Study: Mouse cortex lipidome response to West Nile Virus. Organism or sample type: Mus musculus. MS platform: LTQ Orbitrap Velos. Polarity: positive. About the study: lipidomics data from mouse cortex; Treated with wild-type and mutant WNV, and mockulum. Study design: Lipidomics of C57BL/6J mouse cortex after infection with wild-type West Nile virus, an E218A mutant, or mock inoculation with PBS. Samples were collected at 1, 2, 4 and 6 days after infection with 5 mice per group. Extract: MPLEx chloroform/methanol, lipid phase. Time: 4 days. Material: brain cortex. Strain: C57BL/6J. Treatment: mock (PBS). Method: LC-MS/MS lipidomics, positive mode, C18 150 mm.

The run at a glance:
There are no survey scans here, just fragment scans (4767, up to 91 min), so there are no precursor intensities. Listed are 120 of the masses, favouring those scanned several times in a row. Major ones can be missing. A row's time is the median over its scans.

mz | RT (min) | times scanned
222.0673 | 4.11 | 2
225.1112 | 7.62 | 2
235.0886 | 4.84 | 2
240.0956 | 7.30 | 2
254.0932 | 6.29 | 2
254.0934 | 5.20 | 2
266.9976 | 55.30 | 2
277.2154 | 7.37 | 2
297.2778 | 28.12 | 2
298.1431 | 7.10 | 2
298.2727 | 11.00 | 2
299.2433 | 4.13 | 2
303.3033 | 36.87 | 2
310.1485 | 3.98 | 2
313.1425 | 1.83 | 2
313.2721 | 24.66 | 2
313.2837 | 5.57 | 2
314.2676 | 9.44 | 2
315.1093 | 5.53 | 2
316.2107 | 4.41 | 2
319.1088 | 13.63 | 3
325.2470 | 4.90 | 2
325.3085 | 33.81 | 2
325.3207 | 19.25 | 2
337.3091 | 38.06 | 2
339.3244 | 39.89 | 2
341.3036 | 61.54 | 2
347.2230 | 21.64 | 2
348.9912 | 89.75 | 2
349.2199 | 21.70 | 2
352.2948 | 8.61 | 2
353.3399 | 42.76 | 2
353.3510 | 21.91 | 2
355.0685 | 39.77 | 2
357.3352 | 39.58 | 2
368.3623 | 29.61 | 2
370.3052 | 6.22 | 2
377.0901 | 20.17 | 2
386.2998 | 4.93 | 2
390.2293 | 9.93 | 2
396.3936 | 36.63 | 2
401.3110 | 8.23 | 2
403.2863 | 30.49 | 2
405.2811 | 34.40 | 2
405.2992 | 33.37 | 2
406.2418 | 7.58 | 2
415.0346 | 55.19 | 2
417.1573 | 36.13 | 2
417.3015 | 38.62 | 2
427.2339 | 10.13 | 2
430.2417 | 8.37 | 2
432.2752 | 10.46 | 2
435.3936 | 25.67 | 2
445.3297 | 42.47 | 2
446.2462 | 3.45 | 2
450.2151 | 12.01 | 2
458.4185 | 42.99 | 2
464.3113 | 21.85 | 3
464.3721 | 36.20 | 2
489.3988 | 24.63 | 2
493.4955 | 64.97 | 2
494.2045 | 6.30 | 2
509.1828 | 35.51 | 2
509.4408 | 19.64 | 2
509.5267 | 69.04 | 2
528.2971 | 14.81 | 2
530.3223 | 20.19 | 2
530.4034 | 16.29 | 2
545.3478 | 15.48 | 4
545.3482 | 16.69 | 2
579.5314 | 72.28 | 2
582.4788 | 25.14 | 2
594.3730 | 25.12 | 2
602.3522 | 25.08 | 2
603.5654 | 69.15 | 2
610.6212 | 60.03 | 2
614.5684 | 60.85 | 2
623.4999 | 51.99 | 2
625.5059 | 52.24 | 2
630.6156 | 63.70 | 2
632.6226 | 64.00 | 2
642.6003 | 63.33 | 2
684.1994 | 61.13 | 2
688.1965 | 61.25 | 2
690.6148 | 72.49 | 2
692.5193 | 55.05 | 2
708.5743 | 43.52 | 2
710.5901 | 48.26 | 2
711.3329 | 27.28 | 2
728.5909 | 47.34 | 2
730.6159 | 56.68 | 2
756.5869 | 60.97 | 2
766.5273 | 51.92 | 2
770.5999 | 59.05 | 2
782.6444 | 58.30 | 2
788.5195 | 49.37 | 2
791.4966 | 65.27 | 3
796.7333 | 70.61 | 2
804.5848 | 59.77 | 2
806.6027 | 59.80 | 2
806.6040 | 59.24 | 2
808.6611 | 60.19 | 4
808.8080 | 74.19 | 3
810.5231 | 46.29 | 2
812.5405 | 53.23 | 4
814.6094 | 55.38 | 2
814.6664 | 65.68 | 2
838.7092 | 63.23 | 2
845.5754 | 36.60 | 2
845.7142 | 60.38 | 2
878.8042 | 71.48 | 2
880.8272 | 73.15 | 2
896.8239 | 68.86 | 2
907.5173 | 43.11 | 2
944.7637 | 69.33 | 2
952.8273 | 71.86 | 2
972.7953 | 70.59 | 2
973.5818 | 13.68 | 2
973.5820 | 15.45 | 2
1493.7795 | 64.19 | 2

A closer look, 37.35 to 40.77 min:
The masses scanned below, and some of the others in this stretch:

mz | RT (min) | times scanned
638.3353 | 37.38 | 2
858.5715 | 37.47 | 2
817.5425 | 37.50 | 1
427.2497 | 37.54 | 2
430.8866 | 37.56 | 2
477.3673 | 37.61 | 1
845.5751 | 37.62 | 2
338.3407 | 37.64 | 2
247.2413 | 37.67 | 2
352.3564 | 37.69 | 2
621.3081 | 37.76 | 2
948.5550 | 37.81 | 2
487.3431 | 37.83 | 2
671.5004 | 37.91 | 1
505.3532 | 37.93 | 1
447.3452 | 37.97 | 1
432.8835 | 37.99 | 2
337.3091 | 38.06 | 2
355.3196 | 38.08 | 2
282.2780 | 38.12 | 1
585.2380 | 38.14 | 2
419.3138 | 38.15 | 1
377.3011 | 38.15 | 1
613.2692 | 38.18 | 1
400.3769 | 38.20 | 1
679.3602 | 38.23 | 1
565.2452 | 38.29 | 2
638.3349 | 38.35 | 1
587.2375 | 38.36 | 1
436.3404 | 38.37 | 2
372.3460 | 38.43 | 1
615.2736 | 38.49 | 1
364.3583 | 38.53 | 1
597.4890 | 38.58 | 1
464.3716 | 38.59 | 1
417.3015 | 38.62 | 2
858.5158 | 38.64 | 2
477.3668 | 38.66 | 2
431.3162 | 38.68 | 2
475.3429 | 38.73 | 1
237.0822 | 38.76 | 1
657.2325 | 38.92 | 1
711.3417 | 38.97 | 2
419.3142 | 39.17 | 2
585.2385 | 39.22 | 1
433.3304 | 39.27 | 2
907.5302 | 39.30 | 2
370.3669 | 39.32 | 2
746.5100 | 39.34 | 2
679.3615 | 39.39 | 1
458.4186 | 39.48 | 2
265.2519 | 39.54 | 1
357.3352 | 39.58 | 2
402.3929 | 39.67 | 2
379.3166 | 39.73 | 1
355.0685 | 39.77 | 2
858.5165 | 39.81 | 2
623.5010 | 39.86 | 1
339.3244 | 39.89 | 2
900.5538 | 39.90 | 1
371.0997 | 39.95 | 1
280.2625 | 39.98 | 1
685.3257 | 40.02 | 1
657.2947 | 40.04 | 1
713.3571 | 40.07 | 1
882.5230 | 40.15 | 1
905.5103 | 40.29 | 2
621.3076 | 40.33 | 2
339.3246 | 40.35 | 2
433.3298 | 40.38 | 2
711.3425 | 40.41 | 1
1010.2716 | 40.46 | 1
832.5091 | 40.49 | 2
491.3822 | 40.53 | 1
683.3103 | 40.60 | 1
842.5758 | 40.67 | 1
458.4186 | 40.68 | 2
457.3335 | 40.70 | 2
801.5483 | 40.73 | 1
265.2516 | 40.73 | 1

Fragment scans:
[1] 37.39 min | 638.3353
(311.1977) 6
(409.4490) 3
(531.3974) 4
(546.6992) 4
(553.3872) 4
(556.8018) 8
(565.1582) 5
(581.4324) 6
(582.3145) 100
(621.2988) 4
Ion formula probably C33H54NO7P2+. This ion alone may not settle the call.

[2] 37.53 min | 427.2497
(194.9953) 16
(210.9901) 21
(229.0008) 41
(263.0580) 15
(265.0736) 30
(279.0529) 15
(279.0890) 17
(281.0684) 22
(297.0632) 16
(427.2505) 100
No formula scored well. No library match.

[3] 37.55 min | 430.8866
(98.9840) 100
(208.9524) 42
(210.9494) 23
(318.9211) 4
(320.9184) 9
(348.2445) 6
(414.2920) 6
Likely inorganic or metal-containing ion.

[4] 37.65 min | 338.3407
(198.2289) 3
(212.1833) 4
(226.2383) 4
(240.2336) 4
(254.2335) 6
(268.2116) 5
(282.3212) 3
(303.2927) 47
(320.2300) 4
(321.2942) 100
Composition C22H44NO+; not identified further. A better scan would help confirm this. Some main peaks are unassigned, so the spectrum may be mixed.

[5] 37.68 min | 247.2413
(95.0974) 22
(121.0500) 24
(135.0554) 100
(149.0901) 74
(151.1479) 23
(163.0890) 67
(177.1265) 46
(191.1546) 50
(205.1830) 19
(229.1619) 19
Composition C18H31+; not identified further. A better scan would help confirm this. Some main peaks are unassigned, so the spectrum may be mixed.

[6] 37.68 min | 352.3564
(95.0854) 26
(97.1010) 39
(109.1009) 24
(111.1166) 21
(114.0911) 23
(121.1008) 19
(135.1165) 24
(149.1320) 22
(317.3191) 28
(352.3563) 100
Tentatively the lipid FA 23:1 amide (C23H45NO, [M+H]+).
Assigned peaks: m/z 352.3563 C23H46NO+ (precursor); m/z 317.3191 C23H41+; m/z 149.1320 C11H17+; m/z 135.1165 C10H15+; m/z 121.1008 C9H13+; m/z 114.0911 C6H12NO+; m/z 111.1166 C8H15+; m/z 109.1009 C8H13+; m/z 97.1010 C7H13+; m/z 95.0854 C7H11+

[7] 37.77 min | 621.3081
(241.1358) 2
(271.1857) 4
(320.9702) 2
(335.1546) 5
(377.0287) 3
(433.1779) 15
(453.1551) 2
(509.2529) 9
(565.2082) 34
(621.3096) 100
Composition C33H51O7P2+; not identified further. A better scan would help confirm this.

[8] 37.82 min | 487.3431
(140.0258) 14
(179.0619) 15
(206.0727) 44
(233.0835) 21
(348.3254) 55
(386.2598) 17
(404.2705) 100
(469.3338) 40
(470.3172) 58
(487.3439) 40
Mass differences fit NH3 to 470.3172, H2O to 469.3338. Tentative formulas, best first: C30H48ClN2O+, score 0.49. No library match.

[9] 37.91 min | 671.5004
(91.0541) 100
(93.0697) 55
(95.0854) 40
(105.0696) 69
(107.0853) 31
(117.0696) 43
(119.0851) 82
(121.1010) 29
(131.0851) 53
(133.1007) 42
Ion formula probably C45H67O4+.
Assigned peaks: m/z 133.1007 C10H13+; m/z 131.0851 C10H11+; m/z 121.1010 C9H13+; m/z 119.0851 C9H11+; m/z 117.0696 C9H9+; m/z 107.0853 C8H11+; m/z 105.0696 C8H9+; m/z 95.0854 C7H11+; m/z 93.0697 C7H9+; m/z 91.0541 C7H7+

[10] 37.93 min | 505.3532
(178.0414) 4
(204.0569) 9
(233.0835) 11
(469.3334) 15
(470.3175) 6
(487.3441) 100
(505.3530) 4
Mass differences fit H2O to 487.3441, 2 H2O to 469.3334. Tentative formulas, best first: C30H50ClN2O2+, score 0.20. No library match.

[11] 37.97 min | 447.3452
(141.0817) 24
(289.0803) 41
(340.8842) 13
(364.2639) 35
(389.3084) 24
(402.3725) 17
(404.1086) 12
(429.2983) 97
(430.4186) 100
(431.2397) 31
Ion formula probably C28H47O4+. Some main peaks are unassigned, so the spectrum may be mixed.

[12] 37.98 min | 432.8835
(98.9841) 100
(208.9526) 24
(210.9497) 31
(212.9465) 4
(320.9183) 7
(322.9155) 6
Likely inorganic or metal-containing ion.

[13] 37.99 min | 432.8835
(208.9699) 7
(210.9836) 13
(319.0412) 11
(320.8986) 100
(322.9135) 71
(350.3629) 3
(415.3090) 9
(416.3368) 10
Likely inorganic or metal-containing ion. A better scan would help confirm this.

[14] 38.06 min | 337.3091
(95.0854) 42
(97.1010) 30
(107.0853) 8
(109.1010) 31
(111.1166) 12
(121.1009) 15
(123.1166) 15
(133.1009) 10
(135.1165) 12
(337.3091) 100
Composition C22H41O2+; not identified further.
Assigned peaks: m/z 337.3091 C22H41O2+ (precursor); m/z 135.1165 C10H15+; m/z 133.1009 C10H13+; m/z 123.1166 C9H15+; m/z 121.1009 C9H13+; m/z 111.1166 C8H15+; m/z 109.1010 C8H13+; m/z 107.0853 C8H11+; m/z 97.1010 C7H13+; m/z 95.0854 C7H11+

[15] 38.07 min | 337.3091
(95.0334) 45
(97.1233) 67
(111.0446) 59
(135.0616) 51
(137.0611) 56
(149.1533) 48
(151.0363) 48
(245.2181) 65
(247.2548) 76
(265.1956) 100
Composition C22H41O2+; not identified further. A better scan would help confirm this. Some main peaks are unassigned, so the spectrum may be mixed.

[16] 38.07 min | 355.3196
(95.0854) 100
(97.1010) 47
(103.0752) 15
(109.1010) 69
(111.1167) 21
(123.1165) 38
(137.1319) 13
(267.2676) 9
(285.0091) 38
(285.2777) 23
Composition C22H43O3+; not identified further.
Assigned peaks: m/z 285.2777 C18H37O2+; m/z 267.2676 C18H35O+; m/z 137.1319 C10H17+; m/z 123.1165 C9H15+; m/z 111.1167 C8H15+; m/z 109.1010 C8H13+; m/z 103.0752 C5H11O2+; m/z 97.1010 C7H13+; m/z 95.0854 C7H11+

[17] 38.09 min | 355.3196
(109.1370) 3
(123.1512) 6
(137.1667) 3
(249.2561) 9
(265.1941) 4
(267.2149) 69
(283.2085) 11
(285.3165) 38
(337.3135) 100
Composition C22H43O3+; not identified further. A better scan would help confirm this.

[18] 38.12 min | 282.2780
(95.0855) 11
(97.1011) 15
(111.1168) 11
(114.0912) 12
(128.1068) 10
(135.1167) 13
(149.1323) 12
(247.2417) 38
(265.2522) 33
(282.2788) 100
Tentatively the lipid FA 18:1 amide (C18H35NO, [M+H]+).
Assigned peaks: m/z 282.2788 C18H36NO+ (precursor); m/z 265.2522 C18H33O+; m/z 247.2417 C18H31+; m/z 149.1323 C11H17+; m/z 135.1167 C10H15+; m/z 128.1068 C7H14NO+; m/z 114.0912 C6H12NO+; m/z 111.1168 C8H15+; m/z 97.1011 C7H13+; m/z 95.0855 C7H11+

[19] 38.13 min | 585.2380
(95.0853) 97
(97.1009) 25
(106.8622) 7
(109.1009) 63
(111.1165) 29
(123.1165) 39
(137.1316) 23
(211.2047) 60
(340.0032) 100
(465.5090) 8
By mass alone: 137.1316 C10H17+, 123.1165 C9H15+, 111.1165 C8H15+, 109.1009 C8H13+, 97.1009 C7H13+, 95.0853 C7H11+. No formula scored well. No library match.

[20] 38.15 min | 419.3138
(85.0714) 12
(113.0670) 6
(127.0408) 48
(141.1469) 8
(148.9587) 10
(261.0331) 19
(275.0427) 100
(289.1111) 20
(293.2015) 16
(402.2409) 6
Ion formula probably C26H43O4+. A better scan would help confirm this. Some main peaks are unassigned, so the spectrum may be mixed.

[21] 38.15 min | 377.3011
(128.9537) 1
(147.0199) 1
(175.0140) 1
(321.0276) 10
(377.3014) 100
Composition C22H42NaO3+; not identified further. This ion alone may not settle the call.

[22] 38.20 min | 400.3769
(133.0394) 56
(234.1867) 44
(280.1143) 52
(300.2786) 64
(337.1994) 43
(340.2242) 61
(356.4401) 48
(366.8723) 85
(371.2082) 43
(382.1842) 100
Ion formula probably C24H50NO3+.

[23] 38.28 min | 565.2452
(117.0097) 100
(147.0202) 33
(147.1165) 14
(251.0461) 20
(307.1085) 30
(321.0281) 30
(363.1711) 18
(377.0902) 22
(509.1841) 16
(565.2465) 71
Mass differences fit C4H8 to 509.1841. By mass alone: 147.1165 C11H15+. Tentative formulas, best first: C29H43O7P2+, score 0.15. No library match.

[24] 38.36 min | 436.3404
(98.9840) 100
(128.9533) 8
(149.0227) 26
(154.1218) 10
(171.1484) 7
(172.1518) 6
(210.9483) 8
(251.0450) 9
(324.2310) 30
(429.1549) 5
Ion formula probably C26H46NO4+. A better scan would help confirm this.

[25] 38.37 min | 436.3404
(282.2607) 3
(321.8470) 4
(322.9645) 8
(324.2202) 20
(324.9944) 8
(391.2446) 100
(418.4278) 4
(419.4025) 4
Ion formula probably C26H46NO4+. A better scan would help confirm this. Some main peaks are unassigned, so the spectrum may be mixed.

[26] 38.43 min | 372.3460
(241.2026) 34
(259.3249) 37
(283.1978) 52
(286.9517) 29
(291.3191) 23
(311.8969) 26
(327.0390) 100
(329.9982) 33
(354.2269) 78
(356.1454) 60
Ion formula probably C22H46NO3+. Some main peaks are unassigned, so the spectrum may be mixed.

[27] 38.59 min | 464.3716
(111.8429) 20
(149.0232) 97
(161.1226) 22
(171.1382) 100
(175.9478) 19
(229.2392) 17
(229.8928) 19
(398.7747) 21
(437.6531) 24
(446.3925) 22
Ion C28H50NO4+, likely [M+NH4]+ of C28H46O4; structure open.
Assigned peaks: m/z 171.1382 C10H19O2+; m/z 149.0232 C8H5O3+

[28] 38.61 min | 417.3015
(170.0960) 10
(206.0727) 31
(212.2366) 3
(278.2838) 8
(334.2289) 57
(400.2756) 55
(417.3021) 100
Mass differences fit NH3 to 400.2756. By mass alone: 170.0960 C12H12N+. Tentative formulas, best first: C26H42ClN2+, score 0.45. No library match.

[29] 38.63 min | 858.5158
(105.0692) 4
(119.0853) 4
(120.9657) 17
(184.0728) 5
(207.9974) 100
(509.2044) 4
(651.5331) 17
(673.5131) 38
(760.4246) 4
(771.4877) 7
Ion C46H78NNaO10P+, likely [M+Na]+ of C46H78NO10P; structure open. Class: Glycerophospholipids.
Assigned peaks: m/z 207.9974 C3H8NNaO6P+

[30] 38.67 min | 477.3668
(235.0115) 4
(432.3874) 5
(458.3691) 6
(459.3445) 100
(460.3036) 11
Ion formula probably C28H49N2O4+. A better scan would help confirm this. Some main peaks are unassigned, so the spectrum may be mixed.

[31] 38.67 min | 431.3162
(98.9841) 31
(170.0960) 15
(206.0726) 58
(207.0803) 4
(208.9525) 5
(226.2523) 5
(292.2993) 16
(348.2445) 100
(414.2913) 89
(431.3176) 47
Mass differences fit NH3 to 414.2913. By mass alone: 170.0960 C12H12N+. Tentative formulas, best first: C27H44ClN2+, score 0.28. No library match.

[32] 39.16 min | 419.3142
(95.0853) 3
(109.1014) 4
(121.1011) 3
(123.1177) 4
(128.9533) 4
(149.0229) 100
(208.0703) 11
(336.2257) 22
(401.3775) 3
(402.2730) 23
Ion C26H43O4+, likely [M+H]+ of C26H42O4; structure open. Class: Benzene and substituted derivatives.
Assigned peaks: m/z 149.0229 C8H5O3+

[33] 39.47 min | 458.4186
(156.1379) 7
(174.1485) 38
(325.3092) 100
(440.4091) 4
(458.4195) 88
Ion C27H56NO4+, likely [M+H]+ of C27H55NO4; structure open. Class: Fatty Acyls.
Structure candidates for C27H55NO4 [M+H]+, most likely first: 0.10 CCCCCCCCCCCCCCCCCC(=O)OC(C)CN(CC(C)O)CC(C)O (in silico); 0.90 none of these
Assigned peaks: m/z 458.4195 C27H56NO4+ (precursor); m/z 440.4091 C27H54NO3+; m/z 325.3092 C21H41O2+; m/z 174.1485 C9H20NO2+; m/z 156.1379 C9H18NO+

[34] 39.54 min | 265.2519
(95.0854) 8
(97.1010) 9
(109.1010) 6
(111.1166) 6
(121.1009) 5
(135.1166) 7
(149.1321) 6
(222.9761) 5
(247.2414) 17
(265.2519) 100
Composition C18H33O+; not identified further. Class: Fatty Acyls.
Assigned peaks: m/z 265.2519 C18H33O+ (precursor); m/z 247.2414 C18H31+; m/z 149.1321 C11H17+; m/z 135.1166 C10H15+; m/z 121.1009 C9H13+; m/z 111.1166 C8H15+; m/z 109.1010 C8H13+; m/z 97.1010 C7H13+; m/z 95.0854 C7H11+

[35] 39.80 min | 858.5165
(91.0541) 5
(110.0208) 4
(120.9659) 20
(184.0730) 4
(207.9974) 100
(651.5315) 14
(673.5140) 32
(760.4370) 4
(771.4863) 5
Ion C46H78NNaO10P+, likely [M+Na]+ of C46H78NO10P; structure open. Class: Glycerophospholipids.
Assigned peaks: m/z 207.9974 C3H8NNaO6P+; m/z 110.0208 C3H5NNaO2+; m/z 91.0541 C7H7+

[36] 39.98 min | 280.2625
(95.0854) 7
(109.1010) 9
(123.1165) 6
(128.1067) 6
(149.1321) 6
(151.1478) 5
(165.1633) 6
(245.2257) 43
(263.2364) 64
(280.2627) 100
Composition C18H34NO+; not identified further. Class: Fatty Acyls.
Assigned peaks: m/z 280.2627 C18H34NO+ (precursor); m/z 263.2364 C18H31O+; m/z 245.2257 C18H29+; m/z 165.1633 C12H21+; m/z 151.1478 C11H19+; m/z 149.1321 C11H17+; m/z 128.1067 C7H14NO+; m/z 123.1165 C9H15+; m/z 109.1010 C8H13+; m/z 95.0854 C7H11+

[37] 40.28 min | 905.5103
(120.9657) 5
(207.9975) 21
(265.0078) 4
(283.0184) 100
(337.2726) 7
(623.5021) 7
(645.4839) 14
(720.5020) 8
Ion C47H79NaO13P+, likely [M+Na]+ of C47H79O13P; structure open.
Assigned peaks: m/z 337.2726 C21H37O3+; m/z 283.0184 C6H13NaO9P+; m/z 265.0078 C6H11NaO8P+

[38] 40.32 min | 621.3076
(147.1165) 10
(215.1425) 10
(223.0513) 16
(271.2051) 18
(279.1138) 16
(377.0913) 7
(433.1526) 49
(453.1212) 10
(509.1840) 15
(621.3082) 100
Ion C33H51O7P2+, likely [M+H]+ of C33H50O7P2; structure open. Class: Benzene and substituted derivatives.
Assigned peaks: m/z 621.3082 C33H51O7P2+ (precursor); m/z 509.1840 C25H35O7P2+; m/z 453.1212 C21H27O7P2+; m/z 433.1526 C19H31O7P2+; m/z 377.0913 C15H23O7P2+; m/z 279.1138 C15H20O3P+; m/z 271.2051 C19H27O+; m/z 223.0513 C11H12O3P+; m/z 215.1425 C15H19O+; m/z 147.1165 C11H15+

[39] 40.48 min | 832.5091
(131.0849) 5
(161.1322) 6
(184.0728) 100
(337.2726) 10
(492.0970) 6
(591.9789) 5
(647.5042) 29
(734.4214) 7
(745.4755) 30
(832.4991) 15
Ion C46H75NO10P+, likely [M+H]+ of C46H74NO10P; structure open. Class: Glycerophospholipids.
Assigned peaks: m/z 647.5042 C43H67O4+; m/z 337.2726 C21H37O3+; m/z 184.0728 C5H15NO4P+; m/z 161.1322 C12H17+; m/z 131.0849 C10H11+

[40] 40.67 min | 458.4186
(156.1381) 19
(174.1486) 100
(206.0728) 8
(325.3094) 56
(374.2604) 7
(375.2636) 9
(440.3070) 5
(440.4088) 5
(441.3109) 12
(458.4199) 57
Ion C27H56NO4+, likely [M+H]+ of C27H55NO4; structure open. Class: Fatty Acyls.
Structure candidates for C27H55NO4 [M+H]+, most likely first: 0.10 CCCCCCCCCCCCCCCCCC(=O)OC(C)CN(CC(C)O)CC(C)O (in silico); 0.90 none of these
Assigned peaks: m/z 458.4199 C27H56NO4+ (precursor); m/z 440.4088 C27H54NO3+; m/z 325.3094 C21H41O2+; m/z 174.1486 C9H20NO2+; m/z 156.1381 C9H18NO+

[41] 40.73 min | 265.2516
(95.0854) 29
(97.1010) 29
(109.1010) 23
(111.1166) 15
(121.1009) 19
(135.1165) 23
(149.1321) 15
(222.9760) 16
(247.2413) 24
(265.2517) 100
Composition C18H33O+; not identified further. Class: Fatty Acyls.
Assigned peaks: m/z 265.2517 C18H33O+ (precursor); m/z 247.2413 C18H31+; m/z 149.1321 C11H17+; m/z 135.1165 C10H15+; m/z 121.1009 C9H13+; m/z 111.1166 C8H15+; m/z 109.1010 C8H13+; m/z 97.1010 C7H13+; m/z 95.0854 C7H11+

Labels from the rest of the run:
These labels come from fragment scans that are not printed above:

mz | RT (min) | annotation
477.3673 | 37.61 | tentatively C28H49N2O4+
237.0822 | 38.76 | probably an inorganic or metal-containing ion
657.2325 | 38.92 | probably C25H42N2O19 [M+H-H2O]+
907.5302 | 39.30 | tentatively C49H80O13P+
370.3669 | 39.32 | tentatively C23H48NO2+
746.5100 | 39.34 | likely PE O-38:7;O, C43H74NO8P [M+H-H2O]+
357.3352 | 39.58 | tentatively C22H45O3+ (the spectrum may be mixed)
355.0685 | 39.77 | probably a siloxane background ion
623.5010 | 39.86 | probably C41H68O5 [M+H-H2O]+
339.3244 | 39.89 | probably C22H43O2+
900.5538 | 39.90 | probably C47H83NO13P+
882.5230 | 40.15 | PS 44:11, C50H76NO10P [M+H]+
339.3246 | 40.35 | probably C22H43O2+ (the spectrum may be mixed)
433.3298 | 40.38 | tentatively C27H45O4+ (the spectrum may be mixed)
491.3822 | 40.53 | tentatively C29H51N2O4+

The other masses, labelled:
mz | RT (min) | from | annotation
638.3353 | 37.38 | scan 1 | tentatively C33H54NO7P2+
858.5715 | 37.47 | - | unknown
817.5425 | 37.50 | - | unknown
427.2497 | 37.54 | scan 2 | unknown
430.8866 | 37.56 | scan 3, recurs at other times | probably an inorganic or metal-containing ion (perhaps background, or a peak's tail)
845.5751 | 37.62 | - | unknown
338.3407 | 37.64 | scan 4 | probably C22H44NO+ (the spectrum may be mixed)
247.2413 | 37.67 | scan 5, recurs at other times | probably C18H31+ (the spectrum may be mixed) (perhaps background, or a peak's tail)
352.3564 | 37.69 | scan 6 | tentatively FA 23:1 amide, C23H45NO [M+H]+, usually a lab contaminant
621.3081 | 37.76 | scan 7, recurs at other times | probably C33H51O7P2+ (perhaps background, or a peak's tail)
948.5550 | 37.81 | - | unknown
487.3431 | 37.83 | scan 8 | unknown
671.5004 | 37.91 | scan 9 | tentatively C45H67O4+
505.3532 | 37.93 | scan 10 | unknown
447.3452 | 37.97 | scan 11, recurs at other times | tentatively C28H47O4+ (the spectrum may be mixed) (perhaps background, or a peak's tail)
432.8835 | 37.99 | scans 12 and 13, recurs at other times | probably an inorganic or metal-containing ion (perhaps background, or a peak's tail)
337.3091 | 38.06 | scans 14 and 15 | C22H41O2+
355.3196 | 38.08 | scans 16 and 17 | C22H43O3+
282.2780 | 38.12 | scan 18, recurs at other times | tentatively FA 18:1 amide, C18H35NO [M+H]+, usually a lab contaminant (perhaps background, or a peak's tail)
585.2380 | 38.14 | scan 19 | unknown
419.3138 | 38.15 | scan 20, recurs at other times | tentatively C26H43O4+ (the spectrum may be mixed) (perhaps background, or a peak's tail)
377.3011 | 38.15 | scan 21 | probably C22H42NaO3+
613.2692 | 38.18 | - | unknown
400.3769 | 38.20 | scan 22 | tentatively C24H50NO3+
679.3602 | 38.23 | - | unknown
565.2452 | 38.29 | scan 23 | unknown
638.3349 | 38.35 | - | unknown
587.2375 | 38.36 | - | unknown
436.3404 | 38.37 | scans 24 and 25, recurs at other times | tentatively C26H46NO4+ (perhaps background, or a peak's tail)
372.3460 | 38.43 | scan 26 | tentatively C22H46NO3+ (the spectrum may be mixed)
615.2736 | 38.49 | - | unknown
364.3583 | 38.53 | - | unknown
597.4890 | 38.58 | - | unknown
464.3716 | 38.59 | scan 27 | probably C28H46O4 [M+NH4]+
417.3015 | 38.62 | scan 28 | unknown
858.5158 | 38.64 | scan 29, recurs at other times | probably C46H78NO10P [M+Na]+ (perhaps background, or a peak's tail)
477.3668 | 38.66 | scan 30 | tentatively C28H49N2O4+ (the spectrum may be mixed)
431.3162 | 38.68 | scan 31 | unknown
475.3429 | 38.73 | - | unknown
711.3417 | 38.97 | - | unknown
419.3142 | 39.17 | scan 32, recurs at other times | probably C26H42O4 [M+H]+ (perhaps background, or a peak's tail)
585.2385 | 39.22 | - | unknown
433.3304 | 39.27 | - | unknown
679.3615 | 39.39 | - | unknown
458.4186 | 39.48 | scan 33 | probably C27H55NO4 [M+H]+
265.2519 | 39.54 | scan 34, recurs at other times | C18H33O+ (perhaps background, or a peak's tail)
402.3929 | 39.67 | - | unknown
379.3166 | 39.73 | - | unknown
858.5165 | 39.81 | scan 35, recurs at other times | probably C46H78NO10P [M+Na]+ (perhaps background, or a peak's tail)
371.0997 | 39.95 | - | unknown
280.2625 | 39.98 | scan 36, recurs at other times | C18H34NO+ (perhaps background, or a peak's tail)
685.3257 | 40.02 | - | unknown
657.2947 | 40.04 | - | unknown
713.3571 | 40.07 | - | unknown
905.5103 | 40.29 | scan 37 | probably C47H79O13P [M+Na]+
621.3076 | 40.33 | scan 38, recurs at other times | probably C33H50O7P2 [M+H]+ (perhaps background, or a peak's tail)
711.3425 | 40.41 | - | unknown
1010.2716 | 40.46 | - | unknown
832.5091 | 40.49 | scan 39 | probably C46H74NO10P [M+H]+
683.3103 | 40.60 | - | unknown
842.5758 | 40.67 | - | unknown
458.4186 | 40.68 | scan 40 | probably C27H55NO4 [M+H]+
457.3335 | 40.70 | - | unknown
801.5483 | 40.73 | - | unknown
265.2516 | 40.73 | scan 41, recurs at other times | C18H33O+ (perhaps background, or a peak's tail)